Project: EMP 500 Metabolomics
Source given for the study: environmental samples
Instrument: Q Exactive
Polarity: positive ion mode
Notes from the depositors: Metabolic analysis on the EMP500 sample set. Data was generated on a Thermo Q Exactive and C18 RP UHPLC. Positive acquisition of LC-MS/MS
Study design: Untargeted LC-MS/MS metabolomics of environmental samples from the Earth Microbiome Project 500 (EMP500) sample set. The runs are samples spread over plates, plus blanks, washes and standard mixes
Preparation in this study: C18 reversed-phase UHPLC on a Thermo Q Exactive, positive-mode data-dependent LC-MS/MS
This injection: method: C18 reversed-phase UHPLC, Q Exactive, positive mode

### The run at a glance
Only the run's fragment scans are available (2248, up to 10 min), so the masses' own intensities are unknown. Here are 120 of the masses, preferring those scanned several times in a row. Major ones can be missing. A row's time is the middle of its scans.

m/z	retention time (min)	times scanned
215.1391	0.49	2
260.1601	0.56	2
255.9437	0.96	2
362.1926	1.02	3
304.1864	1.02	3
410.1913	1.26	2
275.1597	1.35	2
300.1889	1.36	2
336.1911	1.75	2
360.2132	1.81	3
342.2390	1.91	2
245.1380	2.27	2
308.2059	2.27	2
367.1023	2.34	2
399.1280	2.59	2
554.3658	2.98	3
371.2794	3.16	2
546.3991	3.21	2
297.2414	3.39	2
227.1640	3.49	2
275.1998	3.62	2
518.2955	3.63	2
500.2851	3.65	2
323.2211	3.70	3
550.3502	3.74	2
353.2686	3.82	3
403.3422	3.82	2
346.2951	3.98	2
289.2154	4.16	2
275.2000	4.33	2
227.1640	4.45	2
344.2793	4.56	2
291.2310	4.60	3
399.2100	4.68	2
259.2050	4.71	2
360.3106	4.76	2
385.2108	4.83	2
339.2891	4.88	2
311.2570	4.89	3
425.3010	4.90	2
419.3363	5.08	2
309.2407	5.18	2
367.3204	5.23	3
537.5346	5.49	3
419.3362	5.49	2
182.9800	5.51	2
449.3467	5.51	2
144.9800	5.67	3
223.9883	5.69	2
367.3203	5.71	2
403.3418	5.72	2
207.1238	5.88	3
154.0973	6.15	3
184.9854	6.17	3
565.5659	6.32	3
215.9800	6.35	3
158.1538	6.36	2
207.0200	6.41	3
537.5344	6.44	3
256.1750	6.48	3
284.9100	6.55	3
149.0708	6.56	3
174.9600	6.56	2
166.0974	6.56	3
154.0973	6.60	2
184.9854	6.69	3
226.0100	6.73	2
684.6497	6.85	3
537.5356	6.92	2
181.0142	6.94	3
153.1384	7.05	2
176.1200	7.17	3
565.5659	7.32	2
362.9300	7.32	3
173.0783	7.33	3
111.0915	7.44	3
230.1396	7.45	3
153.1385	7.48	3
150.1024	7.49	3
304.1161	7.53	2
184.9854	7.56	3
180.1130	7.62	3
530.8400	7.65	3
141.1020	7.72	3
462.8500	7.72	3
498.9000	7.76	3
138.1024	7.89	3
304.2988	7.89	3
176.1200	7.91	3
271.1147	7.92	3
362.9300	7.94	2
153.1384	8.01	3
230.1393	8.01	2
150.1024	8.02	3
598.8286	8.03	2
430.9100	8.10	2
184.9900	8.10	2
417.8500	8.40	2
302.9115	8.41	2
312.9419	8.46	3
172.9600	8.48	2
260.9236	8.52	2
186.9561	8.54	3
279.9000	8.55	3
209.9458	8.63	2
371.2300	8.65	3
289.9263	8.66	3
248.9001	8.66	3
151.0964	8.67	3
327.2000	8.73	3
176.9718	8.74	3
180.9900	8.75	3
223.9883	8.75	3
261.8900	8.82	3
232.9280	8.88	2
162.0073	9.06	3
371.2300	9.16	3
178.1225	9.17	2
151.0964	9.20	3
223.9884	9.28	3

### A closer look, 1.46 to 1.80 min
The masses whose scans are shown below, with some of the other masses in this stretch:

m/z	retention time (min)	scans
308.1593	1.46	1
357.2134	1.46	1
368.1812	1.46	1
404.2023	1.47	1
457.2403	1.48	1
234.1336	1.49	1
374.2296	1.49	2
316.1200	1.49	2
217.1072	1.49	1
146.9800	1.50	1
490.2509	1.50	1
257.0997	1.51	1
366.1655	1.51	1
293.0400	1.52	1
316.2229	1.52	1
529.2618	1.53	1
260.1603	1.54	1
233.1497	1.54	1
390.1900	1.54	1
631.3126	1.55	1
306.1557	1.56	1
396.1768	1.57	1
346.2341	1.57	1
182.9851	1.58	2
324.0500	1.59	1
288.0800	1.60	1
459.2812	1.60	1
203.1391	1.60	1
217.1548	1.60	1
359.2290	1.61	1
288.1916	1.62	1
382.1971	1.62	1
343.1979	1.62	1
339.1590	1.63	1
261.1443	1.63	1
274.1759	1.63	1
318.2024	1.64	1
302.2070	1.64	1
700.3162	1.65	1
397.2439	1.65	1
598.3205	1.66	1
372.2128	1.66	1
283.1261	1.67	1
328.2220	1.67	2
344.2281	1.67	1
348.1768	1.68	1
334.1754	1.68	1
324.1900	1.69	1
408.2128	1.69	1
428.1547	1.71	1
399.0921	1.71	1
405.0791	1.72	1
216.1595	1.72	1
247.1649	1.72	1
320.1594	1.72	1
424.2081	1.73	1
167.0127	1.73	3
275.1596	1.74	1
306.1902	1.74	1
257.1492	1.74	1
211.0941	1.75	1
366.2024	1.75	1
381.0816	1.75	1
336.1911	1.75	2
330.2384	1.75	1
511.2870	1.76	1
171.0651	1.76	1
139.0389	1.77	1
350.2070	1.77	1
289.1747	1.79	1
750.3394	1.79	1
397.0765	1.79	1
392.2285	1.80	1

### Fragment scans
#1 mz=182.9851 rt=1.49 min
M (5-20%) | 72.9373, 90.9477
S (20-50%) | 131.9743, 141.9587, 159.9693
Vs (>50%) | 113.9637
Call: Likely inorganic or metal-containing ion.

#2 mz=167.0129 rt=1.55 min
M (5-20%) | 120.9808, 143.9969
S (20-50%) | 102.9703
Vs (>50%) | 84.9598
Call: Likely inorganic or metal-containing ion.

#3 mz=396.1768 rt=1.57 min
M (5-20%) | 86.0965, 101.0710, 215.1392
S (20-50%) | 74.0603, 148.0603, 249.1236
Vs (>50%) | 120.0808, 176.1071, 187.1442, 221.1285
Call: Tentatively Thr-Phe-Glu, CC(O)C(N)C(=O)NC(Cc1ccccc1)C(=O)NC(CCC(=O)O)C(=O)O or a related isomer (C18H25N3O7, [M+H]+). Class: Polypeptides.
Peak assignments:
  74.0603: C3H8NO+
  86.0965: C5H12N+
  101.0710: C4H9N2O+
  120.0808: C8H10N+
  148.0603: C5H10NO4+
  176.1071: C11H14NO+
  187.1442: C9H19N2O2+
  215.1392: C10H19N2O3+
  221.1285: C12H17N2O2+
  249.1236: C13H17N2O3+
Chance of each structure for C18H25N3O7 [M+H]+:
  Thr-Phe-Glu, CC(O)C(N)C(=O)NC(Cc1ccccc1)C(=O)NC(CCC(=O)O)C(=O)O: 0.41
  Phe-Thr-Glu, CC(O)C(NC(=O)C(N)Cc1ccccc1)C(=O)NC(CCC(=O)O)C(=O)O: 0.03
  something else: 0.56

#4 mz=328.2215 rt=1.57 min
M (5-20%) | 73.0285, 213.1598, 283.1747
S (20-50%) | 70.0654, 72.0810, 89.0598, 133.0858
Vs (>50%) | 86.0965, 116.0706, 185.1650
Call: Best ion formula, uncertain: C16H30N3O4+.
Peak assignments:
  70.0654: C4H8N+
  72.0810: C4H10N+
  73.0285: C3H5O2+
  86.0965: C5H12N+
  116.0706: C5H10NO2+
  185.1650: C10H21N2O+
  213.1598: C11H21N2O2+
Chance of each structure for C16H29N3O4 [M+H]+:
  Leu-Val-Pro, CC(C)CC(N)C(=O)NC(C(=O)N1CCCC1C(=O)O)C(C)C: 0.06
  Ile-Val-Pro, CCC(C)C(N)C(=O)NC(C(=O)N1CCCC1C(=O)O)C(C)C: 0.05
  something else: 0.89

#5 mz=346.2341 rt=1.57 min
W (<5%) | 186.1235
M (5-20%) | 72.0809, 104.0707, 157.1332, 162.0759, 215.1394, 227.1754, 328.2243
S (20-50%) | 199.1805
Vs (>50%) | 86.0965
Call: C16H32N3O5+; most likely C16H31N3O5 as [M+H]+. No structure assigned.
Peak assignments:
  72.0809: C4H10N+
  86.0965: C5H12N+
  104.0707: C4H10NO2+
  157.1332: C8H17N2O+
  162.0759: C6H12NO4+
  186.1235: C8H16N3O2+
  199.1805: C11H23N2O+
  215.1394: C10H19N2O3+
  227.1754: C12H23N2O2+
  328.2243: C16H30N3O4+ (loss of H2O)

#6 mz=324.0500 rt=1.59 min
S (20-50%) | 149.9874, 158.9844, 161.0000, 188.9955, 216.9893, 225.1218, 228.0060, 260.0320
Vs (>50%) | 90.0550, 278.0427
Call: Small ions: 90.0550 C3H8NO2+. No confident formula. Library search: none.

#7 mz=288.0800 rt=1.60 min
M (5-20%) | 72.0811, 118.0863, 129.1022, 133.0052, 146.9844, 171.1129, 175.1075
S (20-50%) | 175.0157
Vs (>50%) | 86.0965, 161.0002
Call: Small ions: 86.0965 C5H12N+, 72.0811 C4H10N+. Often a marker: 86.0965 (leucine or isoleucine immonium); isomers are possible. No confident formula. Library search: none.

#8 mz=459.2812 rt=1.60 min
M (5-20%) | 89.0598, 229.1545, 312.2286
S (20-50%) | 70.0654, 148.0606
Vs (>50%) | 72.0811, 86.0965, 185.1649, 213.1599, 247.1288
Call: C21H39N4O7+; most likely C21H38N4O7 as [M+H]+. No structure assigned.
Peak assignments:
  70.0654: C4H8N+
  72.0811: C4H10N+
  86.0965: C5H12N+
  89.0598: C4H9O2+
  148.0606: C5H10NO4+
  185.1649: C10H21N2O+
  213.1599: C11H21N2O2+
  229.1545: C11H21N2O3+
  247.1288: C10H19N2O5+
  312.2286: C16H30N3O3+

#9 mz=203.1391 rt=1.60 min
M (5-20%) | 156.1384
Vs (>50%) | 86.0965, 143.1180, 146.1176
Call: Tentatively methyl (2S)-2-[(2-aminoacetyl)amino]-4-methylpentanoate, COC(=O)C(CC(C)C)NC(=O)CN or a related isomer (C9H18N2O3, [M+H]+).
Peak assignments:
  86.0965: C5H12N+
  143.1180: C7H15N2O+ (loss of C2H4O2)
  146.1176: C7H16NO2+ (loss of C2H3NO)

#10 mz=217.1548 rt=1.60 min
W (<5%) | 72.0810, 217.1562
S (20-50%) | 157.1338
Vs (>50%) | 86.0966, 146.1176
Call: C10H21N2O3+; most likely C10H20N2O3 as [M+H]+. No structure assigned.
Peak assignments:
  72.0810: C4H10N+
  86.0966: C5H12N+
  146.1176: C7H16NO2+ (loss of C3H5NO)
  157.1338: C8H17N2O+ (loss of C2H4O2)
  217.1562: C10H21N2O3+ precursor

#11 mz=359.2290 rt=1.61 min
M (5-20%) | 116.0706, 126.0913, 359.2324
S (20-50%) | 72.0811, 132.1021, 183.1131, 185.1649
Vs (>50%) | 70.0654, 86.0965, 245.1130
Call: C16H31N4O5+; most likely C16H30N4O5 as [M+H]+. No structure assigned. This scan alone may not settle the call.
Peak assignments:
  70.0654: C4H8N+
  72.0811: C4H10N+
  86.0965: C5H12N+
  116.0706: C5H10NO2+
  126.0913: C7H12NO+
  132.1021: C6H14NO2+
  183.1131: C9H15N2O2+
  185.1649: C10H21N2O+
  245.1130: C10H17N2O5+
  359.2324: C16H31N4O5+ precursor
Chance of each structure for C16H30N4O5 [M+H]+:
  Gln-Val-Leu, CC(C)CC(NC(=O)C(NC(=O)C(N)CCC(N)=O)C(C)C)C(=O)O: 0.14
  Gln-Val-Ile, CCC(C)C(NC(=O)C(NC(=O)C(N)CCC(N)=O)C(C)C)C(=O)O: 0.08
  Gln-Leu-Val, CC(C)CC(NC(=O)C(N)CCC(N)=O)C(=O)NC(C(=O)O)C(C)C: 0.04
  something else: 0.74

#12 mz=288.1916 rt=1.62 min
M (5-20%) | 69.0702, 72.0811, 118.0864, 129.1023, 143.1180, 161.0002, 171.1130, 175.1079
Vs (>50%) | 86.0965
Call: Tentatively Ile-Gly-Val, CCC(C)C(N)C(=O)NCC(=O)NC(C(=O)O)C(C)C or a related isomer (C13H25N3O4, [M+H]+).
Peak assignments:
  69.0702: C5H9+
  72.0811: C4H10N+
  86.0965: C5H12N+
  118.0864: C5H12NO2+
  129.1023: C6H13N2O+
  143.1180: C7H15N2O+
  171.1130: C8H15N2O2+
  175.1079: C7H15N2O3+

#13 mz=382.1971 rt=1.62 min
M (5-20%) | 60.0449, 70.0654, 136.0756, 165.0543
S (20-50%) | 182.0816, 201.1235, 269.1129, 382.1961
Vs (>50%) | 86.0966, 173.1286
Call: Tentatively Ile-Ser-Tyr, CCC(C)C(N)C(=O)NC(CO)C(=O)NC(Cc1ccc(O)cc1)C(=O)O or a related isomer (C18H27N3O6, [M+H]+).
Peak assignments:
  60.0449: C2H6NO+
  70.0654: C4H8N+
  86.0966: C5H12N+
  136.0756: C8H10NO+
  165.0543: C9H9O3+
  173.1286: C8H17N2O2+
  182.0816: C9H12NO3+
  201.1235: C9H17N2O3+
  269.1129: C12H17N2O5+
  382.1961: C18H28N3O6+ precursor

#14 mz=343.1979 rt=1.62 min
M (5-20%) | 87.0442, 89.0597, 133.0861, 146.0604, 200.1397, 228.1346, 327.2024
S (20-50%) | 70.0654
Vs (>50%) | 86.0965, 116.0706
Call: Small ions: 133.0861 C6H13O3+, 116.0706 C5H10NO2+, 89.0597 C4H9O2+, 87.0442 C4H7O2+, 86.0965 C5H12N+, 70.0654 C4H8N+. Often a marker: 89.0597 (polyethylene glycol unit), 86.0965 (leucine or isoleucine immonium), 70.0654 (proline immonium); isomers are possible. Candidate ion formulas, none certain: C15H27N4O5+ 0.08. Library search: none.

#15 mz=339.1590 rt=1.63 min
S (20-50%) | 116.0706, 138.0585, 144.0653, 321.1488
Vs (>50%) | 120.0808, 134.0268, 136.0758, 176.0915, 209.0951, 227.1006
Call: Neutral losses: H2O to 321.1488. Small ions: 144.0653 C6H10NO3+, 136.0758 C8H10NO+, 120.0808 C8H10N+, 116.0706 C5H10NO2+. Often a marker: 136.0758 (tyrosine immonium), 120.0808 (phenylalanine immonium); isomers are possible. No confident formula. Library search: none.

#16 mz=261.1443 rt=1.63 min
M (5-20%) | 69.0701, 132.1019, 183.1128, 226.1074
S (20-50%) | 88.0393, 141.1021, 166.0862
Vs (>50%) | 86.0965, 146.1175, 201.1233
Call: Level 3: related to the [M+H]+ ion of aspartylleucine, CC(C)CC(NC(=O)C(N)CC(=O)O)C(=O)O, with +CH2 (+14.0157 Da). Likely C11H20N2O5, observed as [M+H]+. Most simply one more CH2 (methylated form or homolog), position undetermined. Treat the relationship as a lead only.
Peak assignments:
  69.0701: C5H9+
  86.0965: C5H12N+
  88.0393: C3H6NO2+
  132.1019: C6H14NO2+
  141.1021: C7H13N2O+
  146.1175: C7H16NO2+
  166.0862: C9H12NO2+
  183.1128: C9H15N2O2+ (loss of C2H6O3)
  201.1233: C9H17N2O3+ (loss of C2H4O2)
  226.1074: C11H16NO4+ (loss of H2O + NH3)

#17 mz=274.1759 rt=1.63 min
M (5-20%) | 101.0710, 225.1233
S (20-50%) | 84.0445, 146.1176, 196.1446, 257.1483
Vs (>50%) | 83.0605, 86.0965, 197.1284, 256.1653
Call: C12H24N3O4+; most likely C12H23N3O4 as [M+H]+. No structure assigned.
Peak assignments:
  83.0605: C4H7N2+
  84.0445: C4H6NO+
  86.0965: C5H12N+
  101.0710: C4H9N2O+
  146.1176: C7H16NO2+
  196.1446: C10H18N3O+ (loss of C2H6O3)
  197.1284: C10H17N2O2+ (loss of C2H7NO2)
  225.1233: C11H17N2O3+
  256.1653: C12H22N3O3+ (loss of H2O)
  257.1483: C12H21N2O4+ (loss of NH3)
Chance of each structure for C12H23N3O4 [M+H]+:
  COC(=O)C(CC(C)C)NC(=O)C(N)CCC(N)=O (in silico): 0.18
  something else: 0.82

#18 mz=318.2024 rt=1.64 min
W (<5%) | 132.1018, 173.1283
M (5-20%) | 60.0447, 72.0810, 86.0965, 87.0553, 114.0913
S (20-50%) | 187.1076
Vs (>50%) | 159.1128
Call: C14H28N3O5+; most likely C14H27N3O5 as [M+H]+. No structure assigned.
Peak assignments:
  60.0447: C2H6NO+
  72.0810: C4H10N+
  86.0965: C5H12N+
  87.0553: C3H7N2O+
  114.0913: C6H12NO+
  132.1018: C6H14NO2+
  159.1128: C7H15N2O2+
  173.1283: C8H17N2O2+
  187.1076: C8H15N2O3+
Chance of each structure for C14H27N3O5 [M+H]+:
  Ser-Val-Leu, CC(C)CC(NC(=O)C(NC(=O)C(N)CO)C(C)C)C(=O)O: 0.15
  Ser-Val-Ile, CCC(C)C(NC(=O)C(NC(=O)C(N)CO)C(C)C)C(=O)O: 0.12
  something else: 0.73

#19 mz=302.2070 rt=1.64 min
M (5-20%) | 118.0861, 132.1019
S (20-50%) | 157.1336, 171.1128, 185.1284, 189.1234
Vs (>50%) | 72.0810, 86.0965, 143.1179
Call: C14H28N3O4+; most likely C14H27N3O4 as [M+H]+. No structure assigned.
Peak assignments:
  72.0810: C4H10N+
  86.0965: C5H12N+
  118.0861: C5H12NO2+
  132.1019: C6H14NO2+
  143.1179: C7H15N2O+
  157.1336: C8H17N2O+
  171.1128: C8H15N2O2+
  185.1284: C9H17N2O2+
  189.1234: C8H17N2O3+
Chance of each structure for C14H27N3O4 [M+H]+:
  Ala-Val-Ile, CCC(C)C(NC(=O)C(NC(=O)C(C)N)C(C)C)C(=O)O: 0.17
  Ala-Val-Leu, CC(C)CC(NC(=O)C(NC(=O)C(C)N)C(C)C)C(=O)O: 0.12
  something else: 0.71

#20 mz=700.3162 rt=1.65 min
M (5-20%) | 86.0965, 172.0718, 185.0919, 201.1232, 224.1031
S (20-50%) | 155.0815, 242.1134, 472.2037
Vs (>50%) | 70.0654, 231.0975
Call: Small ions: 155.0815 C7H11N2O2+, 86.0965 C5H12N+, 70.0654 C4H8N+. Often a marker: 70.0654 (proline immonium); isomers are possible. No confident formula. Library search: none.

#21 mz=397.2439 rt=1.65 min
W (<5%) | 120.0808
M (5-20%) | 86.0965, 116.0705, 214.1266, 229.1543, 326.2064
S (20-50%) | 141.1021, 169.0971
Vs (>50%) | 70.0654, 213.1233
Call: C19H33N4O5+; most likely C19H32N4O5 as [M+H]+. No structure assigned.
Peak assignments:
  70.0654: C4H8N+
  86.0965: C5H12N+
  116.0705: C5H10NO2+
  120.0808: C8H10N+
  141.1021: C7H13N2O+
  169.0971: C8H13N2O2+
  213.1233: C10H17N2O3+
  229.1543: C11H21N2O3+
  326.2064: C16H28N3O4+ (loss of C3H5NO)

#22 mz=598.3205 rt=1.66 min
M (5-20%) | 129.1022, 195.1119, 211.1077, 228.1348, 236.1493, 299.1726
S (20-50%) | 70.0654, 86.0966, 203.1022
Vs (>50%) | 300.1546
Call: C26H44N7O9+; most likely C26H43N7O9 as [M+H]+. No structure assigned. This scan alone may not settle the call.
Peak assignments:
  70.0654: C4H8N+
  86.0966: C5H12N+
  129.1022: C6H13N2O+
  195.1119: C10H15N2O2+
  203.1022: C8H15N2O4+
  211.1077: C10H15N2O3+
  228.1348: C10H18N3O3+
  300.1546: C13H22N3O5+

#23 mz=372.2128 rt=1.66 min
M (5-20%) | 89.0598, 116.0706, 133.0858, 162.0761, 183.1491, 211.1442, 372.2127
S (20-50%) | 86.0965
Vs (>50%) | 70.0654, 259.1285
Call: C17H30N3O6+; most likely C17H29N3O6 as [M+H]+. No structure assigned.
Peak assignments:
  70.0654: C4H8N+
  86.0965: C5H12N+
  89.0598: C4H9O2+
  116.0706: C5H10NO2+
  133.0858: C6H13O3+
  162.0761: C6H12NO4+
  183.1491: C10H19N2O+
  211.1442: C11H19N2O2+
  259.1285: C11H19N2O5+
  372.2127: C17H30N3O6+ precursor

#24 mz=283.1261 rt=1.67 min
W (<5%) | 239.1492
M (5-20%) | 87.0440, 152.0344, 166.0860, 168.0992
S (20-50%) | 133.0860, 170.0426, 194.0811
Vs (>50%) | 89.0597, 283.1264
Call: Comes out with scan 16, and the two masses fit one molecule, C11H20N2O5, as [M+H]+ there and [M+Na]+ here. The ion is then C11H20N2NaO5+.
Peak assignments:
  87.0440: C4H7O2+
  89.0597: C4H9O2+
  133.0860: C6H13O3+
  152.0344: C7H6NO3+
  166.0860: C9H12NO2+
  168.0992: C7H15NNaO2+
  170.0426: C5H9NNaO4+
  194.0811: C10H12NO3+
  283.1264: C11H20N2NaO5+ precursor

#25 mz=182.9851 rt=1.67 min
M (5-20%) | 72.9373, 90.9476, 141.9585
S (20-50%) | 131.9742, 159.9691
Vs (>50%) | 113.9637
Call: Likely inorganic or metal-containing ion.

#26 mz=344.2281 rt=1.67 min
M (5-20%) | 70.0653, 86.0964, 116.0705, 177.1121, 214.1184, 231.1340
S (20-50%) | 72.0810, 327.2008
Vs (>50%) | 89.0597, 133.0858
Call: The ion is C14H34NO8+.
Peak assignments:
  89.0597: C4H9O2+
  133.0858: C6H13O3+
  177.1121: C8H17O4+
  327.2008: C14H31O8+ (loss of NH3)

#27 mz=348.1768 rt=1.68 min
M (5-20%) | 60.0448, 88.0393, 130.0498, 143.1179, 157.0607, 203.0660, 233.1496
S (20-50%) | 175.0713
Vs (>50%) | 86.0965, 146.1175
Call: C14H26N3O7+; most likely C14H25N3O7 as [M+H]+. No structure assigned. Class: Polypeptides.
Peak assignments:
  60.0448: C2H6NO+
  86.0965: C5H12N+
  88.0393: C3H6NO2+
  130.0498: C5H8NO3+
  143.1179: C7H15N2O+
  146.1175: C7H16NO2+
  157.0607: C6H9N2O3+
  175.0713: C6H11N2O4+
  203.0660: C7H11N2O5+
  233.1496: C10H21N2O4+

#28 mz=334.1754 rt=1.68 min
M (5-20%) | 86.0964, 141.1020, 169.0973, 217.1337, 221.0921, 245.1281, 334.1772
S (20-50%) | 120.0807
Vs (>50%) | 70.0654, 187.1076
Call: [M+H]+ of C17H23N3O4; probably Phe-Pro-Ala, CC(NC(=O)C1CCCN1C(=O)C(N)Cc1ccccc1)C(=O)O or a near isomer.
Peak assignments:
  70.0654: C4H8N+
  86.0964: C5H12N+
  120.0807: C8H10N+
  141.1020: C7H13N2O+
  169.0973: C8H13N2O2+
  187.1076: C8H15N2O3+
  217.1337: C13H17N2O+
  221.0921: C11H13N2O3+
  245.1281: C14H17N2O2+ (loss of C3H7NO2)
  334.1772: C17H24N3O4+ precursor

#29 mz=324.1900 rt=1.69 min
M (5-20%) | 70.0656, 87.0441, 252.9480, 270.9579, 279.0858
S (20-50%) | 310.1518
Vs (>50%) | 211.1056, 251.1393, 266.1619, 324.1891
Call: Appears at about the same time as scan 19, and together they fit one molecule, C14H27N3O4, as [M+H]+ there and [M+Na]+ here. That would make the ion C14H27N3NaO4+.
Peak assignments:
  70.0656: C4H8N+
  87.0441: C4H7O2+
  211.1056: C8H16N2NaO3+
  251.1393: C13H19N2O3+
  266.1619: C14H22N2O3+•
  324.1891: C14H27N3NaO4+ precursor

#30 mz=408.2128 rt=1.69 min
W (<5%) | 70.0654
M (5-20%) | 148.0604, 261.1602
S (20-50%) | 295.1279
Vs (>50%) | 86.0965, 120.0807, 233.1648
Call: C20H30N3O6+; most likely C20H29N3O6 as [M+H]+. No structure assigned.
Peak assignments:
  70.0654: C4H8N+
  86.0965: C5H12N+
  120.0807: C8H10N+
  148.0604: C5H10NO4+
  233.1648: C14H21N2O+
  261.1602: C15H21N2O2+
  295.1279: C14H19N2O5+
Chance of each structure for C20H29N3O6 [M+H]+:
  Leu-Phe-Glu, CC(C)CC(N)C(=O)NC(Cc1ccccc1)C(=O)NC(CCC(=O)O)C(=O)O: 0.28
  Ile-Phe-Glu, CCC(C)C(N)C(=O)NC(Cc1ccccc1)C(=O)NC(CCC(=O)O)C(=O)O: 0.17
  something else: 0.55

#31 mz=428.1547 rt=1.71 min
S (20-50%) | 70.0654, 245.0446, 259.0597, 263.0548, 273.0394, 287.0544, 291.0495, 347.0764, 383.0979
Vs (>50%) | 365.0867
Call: Best ion formula, uncertain: C20H22N5O6+.
Peak assignments:
  70.0654: C4H8N+
  245.0446: C13H9O5+
  259.0597: C14H11O5+
  263.0548: C13H11O6+
  273.0394: C14H9O6+
  287.0544: C15H11O6+
  291.0495: C12H9N3O6+•
  347.0764: C18H11N4O4+
  365.0867: C18H13N4O5+
  383.0979: C18H15N4O6+ (loss of C2H7N)

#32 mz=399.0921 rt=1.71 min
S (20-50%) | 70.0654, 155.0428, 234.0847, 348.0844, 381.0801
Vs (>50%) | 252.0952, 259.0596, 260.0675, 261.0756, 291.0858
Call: Small ions: 70.0654 C4H8N+. Often a marker: 70.0654 (proline immonium); isomers are possible. No confident formula. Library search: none.

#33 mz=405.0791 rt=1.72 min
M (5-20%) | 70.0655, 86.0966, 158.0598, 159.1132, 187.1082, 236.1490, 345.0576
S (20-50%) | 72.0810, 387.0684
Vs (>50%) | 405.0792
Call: Neutral losses: H2O to 387.0684, C2H4O2 to 345.0576. Small ions: 86.0966 C5H12N+, 72.0810 C4H10N+, 70.0655 C4H8N+. Often a marker: 86.0966 (leucine or isoleucine immonium), 70.0655 (proline immonium); isomers are possible. No confident formula. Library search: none.

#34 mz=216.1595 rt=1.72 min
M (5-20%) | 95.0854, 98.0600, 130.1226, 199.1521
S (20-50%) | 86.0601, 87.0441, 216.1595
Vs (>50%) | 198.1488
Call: C11H22NO3+; most likely C11H21NO3 as [M+H]+. No structure assigned.
Peak assignments:
  86.0601: C4H8NO+
  87.0441: C4H7O2+
  95.0854: C7H11+
  98.0600: C5H8NO+
  130.1226: C7H16NO+ (loss of C4H6O2)
  198.1488: C11H20NO2+ (loss of H2O)
  216.1595: C11H22NO3+ precursor

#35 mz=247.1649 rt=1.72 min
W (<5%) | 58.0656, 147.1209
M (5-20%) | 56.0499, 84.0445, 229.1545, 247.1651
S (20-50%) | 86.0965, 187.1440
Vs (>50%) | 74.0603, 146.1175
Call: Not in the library, but it fragments like Thr-Ile (CCC(C)C(NC(=O)C(N)C(C)O)C(=O)O) offset by +14.0157 = +CH2. Likely C11H22N2O4, observed as [M+H]+. Suggests one more CH2 (methylated form or homolog). The formula is firmer than the structure.
Peak assignments:
  56.0499: C3H6N+
  58.0656: C3H8N+
  74.0603: C3H8NO+
  84.0445: C4H6NO+
  86.0965: C5H12N+
  146.1175: C7H16NO2+
  187.1440: C9H19N2O2+ (loss of C2H4O2)
  229.1545: C11H21N2O3+ (loss of H2O)
  247.1651: C11H23N2O4+ precursor

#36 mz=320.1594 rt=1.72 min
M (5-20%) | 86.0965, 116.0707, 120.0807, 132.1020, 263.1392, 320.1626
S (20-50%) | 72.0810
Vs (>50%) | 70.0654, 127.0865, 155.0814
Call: Tentatively Gly-Phe-Pro, NCC(=O)NC(Cc1ccccc1)C(=O)N1CCCC1C(=O)O or a related isomer (C16H21N3O4, [M+H]+).
Peak assignments:
  70.0654: C4H8N+
  72.0810: C4H10N+
  86.0965: C5H12N+
  116.0707: C5H10NO2+
  120.0807: C8H10N+
  127.0865: C6H11N2O+
  132.1020: C6H14NO2+
  155.0814: C7H11N2O2+
  263.1392: C14H19N2O3+ (loss of C2H3NO)
  320.1626: C16H22N3O4+ precursor
Chance of each structure for C16H21N3O4 [M+H]+:
  Gly-Phe-Pro, NCC(=O)NC(Cc1ccccc1)C(=O)N1CCCC1C(=O)O: 0.34
  Gly-Pro-Phe, NCC(=O)N1CCCC1C(=O)NC(Cc1ccccc1)C(=O)O: 0.15
  something else: 0.51

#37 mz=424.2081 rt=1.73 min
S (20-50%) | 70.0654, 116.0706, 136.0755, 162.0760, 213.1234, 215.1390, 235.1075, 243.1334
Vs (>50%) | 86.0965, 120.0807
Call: Best ion formula, uncertain: C20H30N3O7+.
Peak assignments:
  70.0654: C4H8N+
  86.0965: C5H12N+
  116.0706: C5H10NO2+
  120.0807: C8H10N+
  136.0755: C8H10NO+
  162.0760: C6H12NO4+
  213.1234: C10H17N2O3+
  215.1390: C10H19N2O3+
  235.1075: C12H15N2O3+
  243.1334: C11H19N2O4+
Chance of each structure for C20H29N3O7 [M+H]+:
  Glu-Leu-Tyr, CC(C)CC(NC(=O)C(N)CCC(=O)O)C(=O)NC(Cc1ccc(O)cc1)C(=O)O: 0.06
  Leu-Glu-Tyr, CC(C)CC(N)C(=O)NC(CCC(=O)O)C(=O)NC(Cc1ccc(O)cc1)C(=O)O: 0.06
  Leu-Tyr-Glu, CC(C)CC(N)C(=O)NC(Cc1ccc(O)cc1)C(=O)NC(CCC(=O)O)C(=O)O: 0.05
  Ile-Glu-Tyr, CCC(C)C(N)C(=O)NC(CCC(=O)O)C(=O)NC(Cc1ccc(O)cc1)C(=O)O: 0.05
  something else: 0.78

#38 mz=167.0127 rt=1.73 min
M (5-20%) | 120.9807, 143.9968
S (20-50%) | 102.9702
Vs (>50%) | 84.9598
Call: Likely inorganic or metal-containing ion.

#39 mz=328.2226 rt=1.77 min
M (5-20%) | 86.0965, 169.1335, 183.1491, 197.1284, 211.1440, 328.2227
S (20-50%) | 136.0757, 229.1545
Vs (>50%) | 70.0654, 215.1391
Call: Tentatively Ile-Pro-Val, CCC(C)C(N)C(=O)N1CCCC1C(=O)NC(C(=O)O)C(C)C or a related isomer (C16H29N3O4, [M+H]+).
Peak assignments:
  70.0654: C4H8N+
  86.0965: C5H12N+
  136.0757: C8H10NO+
  169.1335: C9H17N2O+
  183.1491: C10H19N2O+
  197.1284: C10H17N2O2+
  211.1440: C11H19N2O2+
  215.1391: C10H19N2O3+
  229.1545: C11H21N2O3+ (loss of C5H9NO)
  328.2227: C16H30N3O4+ precursor

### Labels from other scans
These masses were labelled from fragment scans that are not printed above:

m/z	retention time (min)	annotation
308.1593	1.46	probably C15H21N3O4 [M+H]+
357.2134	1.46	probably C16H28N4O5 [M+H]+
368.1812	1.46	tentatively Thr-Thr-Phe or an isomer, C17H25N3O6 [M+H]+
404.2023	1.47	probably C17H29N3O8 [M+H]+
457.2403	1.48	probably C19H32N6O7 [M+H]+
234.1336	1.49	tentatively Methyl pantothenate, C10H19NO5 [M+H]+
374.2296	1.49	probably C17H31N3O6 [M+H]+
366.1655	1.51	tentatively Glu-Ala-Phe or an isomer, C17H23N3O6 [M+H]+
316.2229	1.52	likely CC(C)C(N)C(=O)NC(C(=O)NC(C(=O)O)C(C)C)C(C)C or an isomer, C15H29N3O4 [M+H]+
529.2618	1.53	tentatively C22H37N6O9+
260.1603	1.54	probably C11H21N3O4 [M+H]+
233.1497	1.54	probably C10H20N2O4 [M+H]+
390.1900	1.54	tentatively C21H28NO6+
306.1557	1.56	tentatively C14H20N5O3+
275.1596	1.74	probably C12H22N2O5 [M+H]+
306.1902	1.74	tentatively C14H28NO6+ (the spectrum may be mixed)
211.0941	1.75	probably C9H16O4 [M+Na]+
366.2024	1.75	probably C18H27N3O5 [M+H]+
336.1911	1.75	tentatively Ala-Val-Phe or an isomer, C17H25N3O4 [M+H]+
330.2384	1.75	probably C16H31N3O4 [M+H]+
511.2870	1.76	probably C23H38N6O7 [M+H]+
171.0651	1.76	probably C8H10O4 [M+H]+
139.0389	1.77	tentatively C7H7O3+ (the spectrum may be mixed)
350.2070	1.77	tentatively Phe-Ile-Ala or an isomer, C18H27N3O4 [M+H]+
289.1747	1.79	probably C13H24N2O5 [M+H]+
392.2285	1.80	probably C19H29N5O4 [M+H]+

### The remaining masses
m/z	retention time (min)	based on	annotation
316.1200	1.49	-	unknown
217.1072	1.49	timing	probably [M+H-NH3]+ of the molecule that gives 234.1336 (tentatively Methyl pantothenate)
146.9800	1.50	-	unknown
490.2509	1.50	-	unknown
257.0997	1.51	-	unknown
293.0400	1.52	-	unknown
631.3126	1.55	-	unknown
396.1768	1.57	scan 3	tentatively Thr-Phe-Glu or an isomer, C18H25N3O7 [M+H]+
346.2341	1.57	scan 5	probably C16H31N3O5 [M+H]+
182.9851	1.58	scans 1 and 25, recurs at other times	probably an inorganic or metal-containing ion (perhaps background, or a peak's tail)
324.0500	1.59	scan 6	unknown
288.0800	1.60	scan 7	unknown
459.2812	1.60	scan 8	probably C21H38N4O7 [M+H]+
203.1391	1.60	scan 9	tentatively methyl (2S)-2-[(2-aminoacetyl)amino]-4-methylpentanoate or an isomer, C9H18N2O3 [M+H]+
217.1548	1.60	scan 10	probably C10H20N2O3 [M+H]+
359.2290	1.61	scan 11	probably C16H30N4O5 [M+H]+
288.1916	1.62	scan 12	tentatively Ile-Gly-Val or an isomer, C13H25N3O4 [M+H]+
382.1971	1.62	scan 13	tentatively Ile-Ser-Tyr or an isomer, C18H27N3O6 [M+H]+
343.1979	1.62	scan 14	unknown
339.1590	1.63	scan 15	unknown
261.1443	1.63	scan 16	probably C11H20N2O5 [M+H]+
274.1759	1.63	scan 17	probably C12H23N3O4 [M+H]+
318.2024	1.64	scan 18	probably C14H27N3O5 [M+H]+
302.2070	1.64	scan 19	probably C14H27N3O4 [M+H]+
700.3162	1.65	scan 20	unknown
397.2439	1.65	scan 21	probably C19H32N4O5 [M+H]+
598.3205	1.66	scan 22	probably C26H43N7O9 [M+H]+
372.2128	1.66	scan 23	probably C17H29N3O6 [M+H]+
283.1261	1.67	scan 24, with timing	probably [M+Na]+ of the molecule that gives 261.1443 (C11H20N2O5)
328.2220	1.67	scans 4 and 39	tentatively Ile-Pro-Val or an isomer, C16H29N3O4 [M+H]+
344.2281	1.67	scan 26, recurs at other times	C14H34NO8+ (perhaps background, or a peak's tail)
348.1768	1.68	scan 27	probably C14H25N3O7 [M+H]+
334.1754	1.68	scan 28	likely Phe-Pro-Ala or an isomer, C17H23N3O4 [M+H]+
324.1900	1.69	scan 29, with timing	probably [M+Na]+ of the molecule that gives 302.2070 (C14H27N3O4)
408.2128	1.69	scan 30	probably C20H29N3O6 [M+H]+
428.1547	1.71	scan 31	tentatively C20H22N5O6+
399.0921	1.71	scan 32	unknown
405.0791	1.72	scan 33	unknown
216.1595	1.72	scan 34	probably C11H21NO3 [M+H]+
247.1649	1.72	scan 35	probably C11H22N2O4 [M+H]+
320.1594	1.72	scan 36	tentatively Gly-Phe-Pro or an isomer, C16H21N3O4 [M+H]+
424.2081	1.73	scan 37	tentatively C20H30N3O7+
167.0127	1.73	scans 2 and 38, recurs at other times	probably an inorganic or metal-containing ion (perhaps background, or a peak's tail)
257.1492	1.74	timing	probably [M+H-H2O]+ of the molecule that gives 275.1596 (C12H22N2O5)
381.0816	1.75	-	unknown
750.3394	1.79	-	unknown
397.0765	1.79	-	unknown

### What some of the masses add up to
- At 1.49 min, 2 masses probably come from one molecule, tentatively Methyl pantothenate (C10H19NO5): 234.1336 [M+H]+ and 217.1072 [M+H-NH3]+.
- At 1.63 min, 2 masses probably come from one molecule, C11H20N2O5: 261.1443 [M+H]+ and 283.1261 [M+Na]+.
- At 1.64 min, 2 masses probably come from one molecule, C14H27N3O4: 302.2070 [M+H]+ and 324.1900 [M+Na]+.
- At 1.74 min, 2 masses probably come from one molecule, C12H22N2O5: 275.1596 [M+H]+ and 257.1492 [M+H-H2O]+.